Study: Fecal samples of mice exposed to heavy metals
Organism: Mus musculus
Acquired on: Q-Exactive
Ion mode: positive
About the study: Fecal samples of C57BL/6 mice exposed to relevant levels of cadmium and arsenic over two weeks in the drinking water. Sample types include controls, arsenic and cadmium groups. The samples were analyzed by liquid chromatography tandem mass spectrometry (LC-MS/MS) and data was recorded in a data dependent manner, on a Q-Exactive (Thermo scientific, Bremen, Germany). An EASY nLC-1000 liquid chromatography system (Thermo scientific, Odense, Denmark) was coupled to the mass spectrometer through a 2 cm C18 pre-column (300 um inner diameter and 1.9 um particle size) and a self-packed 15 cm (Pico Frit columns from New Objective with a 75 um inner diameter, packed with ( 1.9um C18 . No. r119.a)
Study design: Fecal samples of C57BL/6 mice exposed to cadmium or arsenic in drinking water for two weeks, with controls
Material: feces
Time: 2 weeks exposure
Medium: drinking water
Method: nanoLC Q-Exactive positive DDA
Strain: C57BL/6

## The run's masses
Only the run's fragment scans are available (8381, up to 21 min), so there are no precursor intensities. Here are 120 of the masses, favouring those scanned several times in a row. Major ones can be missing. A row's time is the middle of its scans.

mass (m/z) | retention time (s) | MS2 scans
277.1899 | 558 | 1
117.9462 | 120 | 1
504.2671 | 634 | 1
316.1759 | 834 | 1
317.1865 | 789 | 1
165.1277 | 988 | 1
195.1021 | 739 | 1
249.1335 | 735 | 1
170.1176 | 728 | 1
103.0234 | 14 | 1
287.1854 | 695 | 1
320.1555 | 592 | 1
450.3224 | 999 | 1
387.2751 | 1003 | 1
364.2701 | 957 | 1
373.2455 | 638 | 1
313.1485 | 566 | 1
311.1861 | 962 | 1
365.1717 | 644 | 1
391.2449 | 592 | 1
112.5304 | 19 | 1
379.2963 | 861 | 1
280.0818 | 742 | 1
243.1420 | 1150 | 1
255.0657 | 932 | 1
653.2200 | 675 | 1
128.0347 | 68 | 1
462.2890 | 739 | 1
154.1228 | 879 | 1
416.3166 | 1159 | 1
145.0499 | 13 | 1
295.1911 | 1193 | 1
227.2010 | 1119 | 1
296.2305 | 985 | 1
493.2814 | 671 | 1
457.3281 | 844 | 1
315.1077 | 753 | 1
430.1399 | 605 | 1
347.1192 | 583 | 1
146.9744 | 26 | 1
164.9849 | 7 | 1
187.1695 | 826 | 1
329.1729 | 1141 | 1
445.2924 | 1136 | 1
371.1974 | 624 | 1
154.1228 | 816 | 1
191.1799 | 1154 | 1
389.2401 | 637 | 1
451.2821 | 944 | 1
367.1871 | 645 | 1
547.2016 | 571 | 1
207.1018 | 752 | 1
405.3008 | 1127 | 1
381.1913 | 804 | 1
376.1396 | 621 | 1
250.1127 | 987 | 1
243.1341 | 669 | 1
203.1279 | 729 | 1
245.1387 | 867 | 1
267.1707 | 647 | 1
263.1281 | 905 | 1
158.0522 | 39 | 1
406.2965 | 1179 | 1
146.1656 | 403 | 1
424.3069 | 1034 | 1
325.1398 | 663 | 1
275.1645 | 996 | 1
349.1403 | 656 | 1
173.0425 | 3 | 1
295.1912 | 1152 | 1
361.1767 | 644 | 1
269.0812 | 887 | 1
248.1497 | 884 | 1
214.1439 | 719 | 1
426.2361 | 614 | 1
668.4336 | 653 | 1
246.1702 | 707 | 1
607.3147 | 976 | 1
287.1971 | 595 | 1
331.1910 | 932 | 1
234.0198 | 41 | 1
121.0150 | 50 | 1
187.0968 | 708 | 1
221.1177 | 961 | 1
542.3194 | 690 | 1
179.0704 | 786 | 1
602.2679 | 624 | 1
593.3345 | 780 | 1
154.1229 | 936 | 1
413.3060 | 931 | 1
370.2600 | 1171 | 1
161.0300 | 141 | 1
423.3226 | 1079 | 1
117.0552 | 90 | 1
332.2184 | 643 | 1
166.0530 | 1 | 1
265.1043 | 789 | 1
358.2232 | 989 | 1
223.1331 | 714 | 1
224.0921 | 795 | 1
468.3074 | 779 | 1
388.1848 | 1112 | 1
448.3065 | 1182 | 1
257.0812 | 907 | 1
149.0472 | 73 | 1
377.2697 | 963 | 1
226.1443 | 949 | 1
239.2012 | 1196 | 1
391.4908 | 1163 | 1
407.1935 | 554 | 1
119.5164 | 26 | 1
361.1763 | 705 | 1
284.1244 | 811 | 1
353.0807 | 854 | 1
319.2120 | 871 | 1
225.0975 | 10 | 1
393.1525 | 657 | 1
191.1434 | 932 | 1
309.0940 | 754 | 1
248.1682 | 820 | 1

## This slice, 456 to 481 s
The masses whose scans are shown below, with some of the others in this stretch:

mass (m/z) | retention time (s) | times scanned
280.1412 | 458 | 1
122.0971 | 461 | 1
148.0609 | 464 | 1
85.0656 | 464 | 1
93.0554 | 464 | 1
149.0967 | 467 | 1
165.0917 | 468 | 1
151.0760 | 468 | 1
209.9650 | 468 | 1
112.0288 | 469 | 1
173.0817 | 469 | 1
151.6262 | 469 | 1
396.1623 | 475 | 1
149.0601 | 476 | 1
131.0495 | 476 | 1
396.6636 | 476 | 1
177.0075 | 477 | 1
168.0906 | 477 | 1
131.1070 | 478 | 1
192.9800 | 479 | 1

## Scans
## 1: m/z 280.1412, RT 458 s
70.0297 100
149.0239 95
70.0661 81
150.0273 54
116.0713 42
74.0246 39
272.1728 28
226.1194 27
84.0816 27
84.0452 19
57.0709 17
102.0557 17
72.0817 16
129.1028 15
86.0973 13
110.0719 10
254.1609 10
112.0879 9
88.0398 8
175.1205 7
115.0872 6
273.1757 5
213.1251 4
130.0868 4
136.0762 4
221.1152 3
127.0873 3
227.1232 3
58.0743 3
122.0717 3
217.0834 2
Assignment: Formula candidates: C12H18N5O3+, score 0.53. If right, neutral C12H17N5O3, [M+H]+. If C12H18N5O3+: assigned ions: 226.1194 C10H16N3O3+, 175.1205 C6H15N4O2+, 149.0239 C8H5O3+, 129.1028 C6H13N2O+, 116.0713 C5H10NO2+, 115.0872 C5H11N2O+, 112.0879 C5H10N3+, 110.0719 C5H8N3+, 102.0557 C4H8NO2+, 88.0398 C3H6NO2+, 86.0973 C5H12N+, 84.0816 C5H10N+, 84.0452 C4H6NO+, 74.0246 C2H4NO2+, 72.0817 C4H10N+, 70.0661 C4H8N+, 70.0297 C3H4NO+, 57.0709 C4H9+. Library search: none.

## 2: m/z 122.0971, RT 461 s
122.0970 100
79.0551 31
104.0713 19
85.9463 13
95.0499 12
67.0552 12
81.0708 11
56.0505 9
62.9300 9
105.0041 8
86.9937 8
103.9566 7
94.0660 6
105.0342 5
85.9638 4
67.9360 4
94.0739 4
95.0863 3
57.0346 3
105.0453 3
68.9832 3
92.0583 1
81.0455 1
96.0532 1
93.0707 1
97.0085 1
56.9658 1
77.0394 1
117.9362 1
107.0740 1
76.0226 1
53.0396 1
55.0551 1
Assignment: Ion formula probably C8H12N+. This spectrum alone may not be enough to confirm it.

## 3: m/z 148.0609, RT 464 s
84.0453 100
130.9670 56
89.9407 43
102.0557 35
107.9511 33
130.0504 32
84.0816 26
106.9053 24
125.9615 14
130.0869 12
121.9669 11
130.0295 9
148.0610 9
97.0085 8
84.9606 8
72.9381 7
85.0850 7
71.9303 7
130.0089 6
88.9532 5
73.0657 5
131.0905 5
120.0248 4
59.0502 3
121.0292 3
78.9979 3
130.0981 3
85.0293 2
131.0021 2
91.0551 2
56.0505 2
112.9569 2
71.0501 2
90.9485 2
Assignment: Best structure, with high confidence: glutamic acid, NC(CCC(=O)O)C(=O)O (C5H9NO4, [M+H]+).

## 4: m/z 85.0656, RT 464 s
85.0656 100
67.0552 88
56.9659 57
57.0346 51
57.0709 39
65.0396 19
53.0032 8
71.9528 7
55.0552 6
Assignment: Neutral losses: H2O to 67.0552, CO to 57.0709, C2H4 to 57.0346. Small ions: 67.0552 C5H7+. No confident formula. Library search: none.

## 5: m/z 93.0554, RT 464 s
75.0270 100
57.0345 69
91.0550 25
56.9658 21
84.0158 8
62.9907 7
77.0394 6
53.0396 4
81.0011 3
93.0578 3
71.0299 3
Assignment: Neutral losses: 2 H2O to 57.0345. No confident formula. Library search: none.

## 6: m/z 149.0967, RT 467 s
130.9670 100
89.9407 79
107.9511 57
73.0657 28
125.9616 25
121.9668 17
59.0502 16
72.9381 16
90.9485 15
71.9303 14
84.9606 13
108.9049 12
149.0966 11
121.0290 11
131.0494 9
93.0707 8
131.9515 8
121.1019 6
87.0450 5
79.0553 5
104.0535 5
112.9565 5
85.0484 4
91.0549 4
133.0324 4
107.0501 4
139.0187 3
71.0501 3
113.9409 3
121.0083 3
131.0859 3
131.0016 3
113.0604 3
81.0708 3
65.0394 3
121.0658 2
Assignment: Ion formula probably C10H13O+. This spectrum alone may not be enough to confirm it. Much of the strong signal is not assigned to this ion.

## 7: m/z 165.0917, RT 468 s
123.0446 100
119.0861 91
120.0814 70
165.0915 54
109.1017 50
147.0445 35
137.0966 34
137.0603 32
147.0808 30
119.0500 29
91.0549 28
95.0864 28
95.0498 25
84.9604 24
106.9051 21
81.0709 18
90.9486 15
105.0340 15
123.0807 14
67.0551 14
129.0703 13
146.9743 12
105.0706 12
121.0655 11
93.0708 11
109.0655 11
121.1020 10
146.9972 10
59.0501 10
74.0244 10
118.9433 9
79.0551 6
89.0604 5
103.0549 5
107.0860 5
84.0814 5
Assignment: Neutral losses: CO to 137.0966, C2H4 to 137.0603, C3H6 to 123.0446, CH2O2 to 119.0861. Small ions: 137.0966 C9H13O+, 123.0446 C7H7O2+, 121.1020 C9H13+, 121.0655 C8H9O+, 120.0814 C8H10N+, 119.0861 C9H11+, 109.1017 C8H13+, 109.0655 C7H9O+, 105.0706 C8H9+, 95.0864 C7H11+, 95.0498 C6H7O+, 93.0708 C7H9+, 91.0549 C7H7+, 81.0709 C6H9+, 79.0551 C6H7+, 67.0551 C5H7+, 59.0501 C3H7O+. No confident formula. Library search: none.

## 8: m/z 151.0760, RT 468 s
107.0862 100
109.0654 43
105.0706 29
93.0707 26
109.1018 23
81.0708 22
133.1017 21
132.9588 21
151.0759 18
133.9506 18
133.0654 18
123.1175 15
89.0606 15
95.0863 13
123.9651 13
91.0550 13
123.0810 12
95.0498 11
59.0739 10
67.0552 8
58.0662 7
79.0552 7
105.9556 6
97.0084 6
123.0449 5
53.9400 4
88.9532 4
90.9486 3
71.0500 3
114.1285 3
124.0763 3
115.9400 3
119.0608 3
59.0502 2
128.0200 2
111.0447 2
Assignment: Ion formula C9H11O2+; adduct and structure open.
Annotated peaks:
- 67.0552 = C5H7+ (C4H4O2 lost)
- 79.0552 = C6H7+ (C3H4O2 lost)
- 81.0708 = C6H9+ (C3H2O2 lost)
- 91.0550 = C7H7+ (C2H4O2 lost)
- 93.0707 = C7H9+ (C2H2O2 lost)
- 95.0498 = C6H7O+ (C3H4O lost)
- 95.0863 = C7H11+ (C2O2 lost)
- 105.0706 = C8H9+ (CH2O2 lost)
- 107.0862 = C8H11+ (CO2 lost)
- 109.0654 = C7H9O+ (C2H2O lost)
- 123.0449 = C7H7O2+ (C2H4 lost)
- 123.0810 = C8H11O+ (CO lost)
- 133.0654 = C9H9O+ (H2O lost)
- 151.0759 = C9H11O2+ (precursor)

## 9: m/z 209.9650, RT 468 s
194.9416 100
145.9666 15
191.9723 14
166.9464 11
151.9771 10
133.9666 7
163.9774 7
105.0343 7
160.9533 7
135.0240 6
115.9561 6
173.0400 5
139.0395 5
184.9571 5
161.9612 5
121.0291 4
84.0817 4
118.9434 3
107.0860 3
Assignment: Likely inorganic or metal-containing ion.

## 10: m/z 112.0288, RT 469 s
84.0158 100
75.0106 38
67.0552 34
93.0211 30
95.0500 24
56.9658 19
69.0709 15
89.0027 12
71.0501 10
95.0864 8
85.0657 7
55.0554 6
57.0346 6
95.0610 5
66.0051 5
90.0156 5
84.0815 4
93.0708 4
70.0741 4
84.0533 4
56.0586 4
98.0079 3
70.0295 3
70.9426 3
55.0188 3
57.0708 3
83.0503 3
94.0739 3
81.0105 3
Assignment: No confident formula. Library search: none.

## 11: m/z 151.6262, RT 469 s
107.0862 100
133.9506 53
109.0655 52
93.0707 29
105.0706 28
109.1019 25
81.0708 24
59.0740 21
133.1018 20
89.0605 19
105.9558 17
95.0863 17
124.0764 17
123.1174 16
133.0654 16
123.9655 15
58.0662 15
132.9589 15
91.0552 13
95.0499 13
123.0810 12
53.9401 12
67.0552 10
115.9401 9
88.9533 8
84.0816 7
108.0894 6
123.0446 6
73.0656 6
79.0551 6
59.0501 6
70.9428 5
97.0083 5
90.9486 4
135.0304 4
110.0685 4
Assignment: No confident formula. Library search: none.

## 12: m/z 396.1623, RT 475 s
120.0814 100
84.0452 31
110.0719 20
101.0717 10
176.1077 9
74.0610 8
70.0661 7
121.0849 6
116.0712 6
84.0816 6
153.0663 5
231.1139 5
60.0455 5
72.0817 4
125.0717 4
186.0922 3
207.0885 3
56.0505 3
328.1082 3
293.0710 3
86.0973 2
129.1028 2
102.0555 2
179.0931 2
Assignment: Formula candidates: C14H26N3O10+, score 0.65. If right, neutral C14H25N3O10, [M+H]+. If C14H26N3O10+: fragment formulas: 231.1139 C13H15N2O2+, 176.1077 C11H14NO+, 153.0663 C7H9N2O2+, 125.0717 C6H9N2O+, 120.0814 C8H10N+, 116.0712 C5H10NO2+, 110.0719 C5H8N3+, 101.0717 C4H9N2O+, 84.0816 C5H10N+, 84.0452 C4H6NO+, 74.0610 C3H8NO+, 72.0817 C4H10N+, 70.0661 C4H8N+, 60.0455 C2H6NO+. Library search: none.

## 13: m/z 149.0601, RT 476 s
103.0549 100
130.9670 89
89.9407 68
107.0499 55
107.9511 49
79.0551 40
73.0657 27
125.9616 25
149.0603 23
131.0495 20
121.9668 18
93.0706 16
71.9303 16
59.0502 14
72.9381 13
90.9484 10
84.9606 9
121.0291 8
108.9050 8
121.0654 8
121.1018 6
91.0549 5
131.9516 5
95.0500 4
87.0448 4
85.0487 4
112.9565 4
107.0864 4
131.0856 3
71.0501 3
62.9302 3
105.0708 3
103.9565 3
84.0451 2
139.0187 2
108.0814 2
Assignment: Likely formula C9H8O2 ([M+H]+, ion C9H9O2+).

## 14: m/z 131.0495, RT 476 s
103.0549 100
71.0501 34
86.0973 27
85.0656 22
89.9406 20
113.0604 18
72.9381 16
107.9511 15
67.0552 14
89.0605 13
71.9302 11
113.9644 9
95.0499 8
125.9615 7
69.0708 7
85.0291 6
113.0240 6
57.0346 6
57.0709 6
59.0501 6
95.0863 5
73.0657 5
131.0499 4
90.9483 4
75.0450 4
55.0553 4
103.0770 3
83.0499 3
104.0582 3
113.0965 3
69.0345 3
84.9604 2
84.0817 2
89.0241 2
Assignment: Neutral losses: CO to 103.0549. Small ions: 103.0549 C8H7+, 69.0708 C5H9+, 67.0552 C5H7+. No confident formula. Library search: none.

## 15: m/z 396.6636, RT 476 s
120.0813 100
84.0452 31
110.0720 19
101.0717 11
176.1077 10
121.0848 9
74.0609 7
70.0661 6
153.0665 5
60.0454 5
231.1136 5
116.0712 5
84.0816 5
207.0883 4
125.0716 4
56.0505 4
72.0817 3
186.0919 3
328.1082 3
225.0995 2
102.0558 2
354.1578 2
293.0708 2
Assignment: Small ions: 153.0665 C7H9N2O2+, 120.0813 C8H10N+, 110.0720 C5H8N3+, 101.0717 C4H9N2O+, 84.0452 C4H6NO+, 74.0609 C3H8NO+, 70.0661 C4H8N+. No confident formula. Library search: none.

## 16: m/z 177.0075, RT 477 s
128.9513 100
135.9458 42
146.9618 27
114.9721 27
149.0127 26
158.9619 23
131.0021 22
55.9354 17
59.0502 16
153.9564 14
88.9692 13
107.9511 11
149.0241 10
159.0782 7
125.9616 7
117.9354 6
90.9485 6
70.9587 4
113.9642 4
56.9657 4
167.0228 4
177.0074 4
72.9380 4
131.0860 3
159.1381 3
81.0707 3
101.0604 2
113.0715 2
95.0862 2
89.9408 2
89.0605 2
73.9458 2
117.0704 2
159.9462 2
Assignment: Likely inorganic or metal-containing ion.

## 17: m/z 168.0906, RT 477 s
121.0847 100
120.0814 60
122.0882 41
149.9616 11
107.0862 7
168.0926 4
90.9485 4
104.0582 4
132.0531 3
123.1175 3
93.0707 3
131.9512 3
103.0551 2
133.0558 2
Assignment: Small ions: 120.0814 C8H10N+, 107.0862 C8H11+. No confident formula. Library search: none.

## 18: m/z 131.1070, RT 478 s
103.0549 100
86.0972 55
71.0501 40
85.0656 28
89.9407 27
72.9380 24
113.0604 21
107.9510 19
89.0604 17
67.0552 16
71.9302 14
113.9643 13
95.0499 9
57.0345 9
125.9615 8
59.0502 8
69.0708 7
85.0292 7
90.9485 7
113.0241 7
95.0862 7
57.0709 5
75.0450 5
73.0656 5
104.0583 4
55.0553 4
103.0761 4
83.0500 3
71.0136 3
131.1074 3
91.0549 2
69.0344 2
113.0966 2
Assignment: Neutral losses: C3H6 to 89.0604, C2H6O to 85.0656. Small ions: 89.0604 C4H9O2+, 86.0972 C5H12N+, 85.0656 C5H9O+, 75.0450 C3H7O2+, 73.0656 C4H9O+, 71.0501 C4H7O+, 69.0708 C5H9+, 57.0709 C4H9+. No confident formula. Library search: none.

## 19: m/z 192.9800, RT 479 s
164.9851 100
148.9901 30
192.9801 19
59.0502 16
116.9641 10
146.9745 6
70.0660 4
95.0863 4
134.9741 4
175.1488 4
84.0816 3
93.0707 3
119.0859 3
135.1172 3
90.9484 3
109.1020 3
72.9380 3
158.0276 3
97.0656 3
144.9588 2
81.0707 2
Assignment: Probably not a sample metabolite as such: iron adduct ion, FeC4H9O5+.

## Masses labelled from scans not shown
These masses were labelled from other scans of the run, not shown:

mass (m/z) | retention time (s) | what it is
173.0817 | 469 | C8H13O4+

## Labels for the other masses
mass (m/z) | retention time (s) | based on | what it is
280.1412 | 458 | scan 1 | unknown
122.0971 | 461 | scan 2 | tentatively C8H12N+
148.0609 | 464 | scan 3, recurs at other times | likely glutamic acid, C5H9NO4 [M+H]+ (perhaps background, or a peak's tail)
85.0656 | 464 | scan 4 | unknown
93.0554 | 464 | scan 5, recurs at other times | unknown (perhaps background, or a peak's tail)
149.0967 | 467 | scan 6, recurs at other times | tentatively C10H13O+ (the spectrum may be mixed) (perhaps background, or a peak's tail)
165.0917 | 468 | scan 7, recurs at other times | unknown (perhaps background, or a peak's tail)
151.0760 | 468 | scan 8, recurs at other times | C9H11O2+ (perhaps background, or a peak's tail)
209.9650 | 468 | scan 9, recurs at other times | probably an inorganic or metal-containing ion (perhaps background, or a peak's tail)
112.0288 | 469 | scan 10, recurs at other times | unknown (perhaps background, or a peak's tail)
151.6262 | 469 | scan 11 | unknown
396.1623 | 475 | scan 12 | unknown
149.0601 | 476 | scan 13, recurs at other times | probably C9H8O2 [M+H]+ (perhaps background, or a peak's tail)
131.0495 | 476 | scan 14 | unknown
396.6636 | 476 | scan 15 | unknown
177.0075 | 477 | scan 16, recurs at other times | probably an inorganic or metal-containing ion (perhaps background, or a peak's tail)
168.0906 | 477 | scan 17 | unknown
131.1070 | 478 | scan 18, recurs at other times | unknown (perhaps background, or a peak's tail)
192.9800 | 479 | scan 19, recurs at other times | probably an iron adduct ion (perhaps background, or a peak's tail)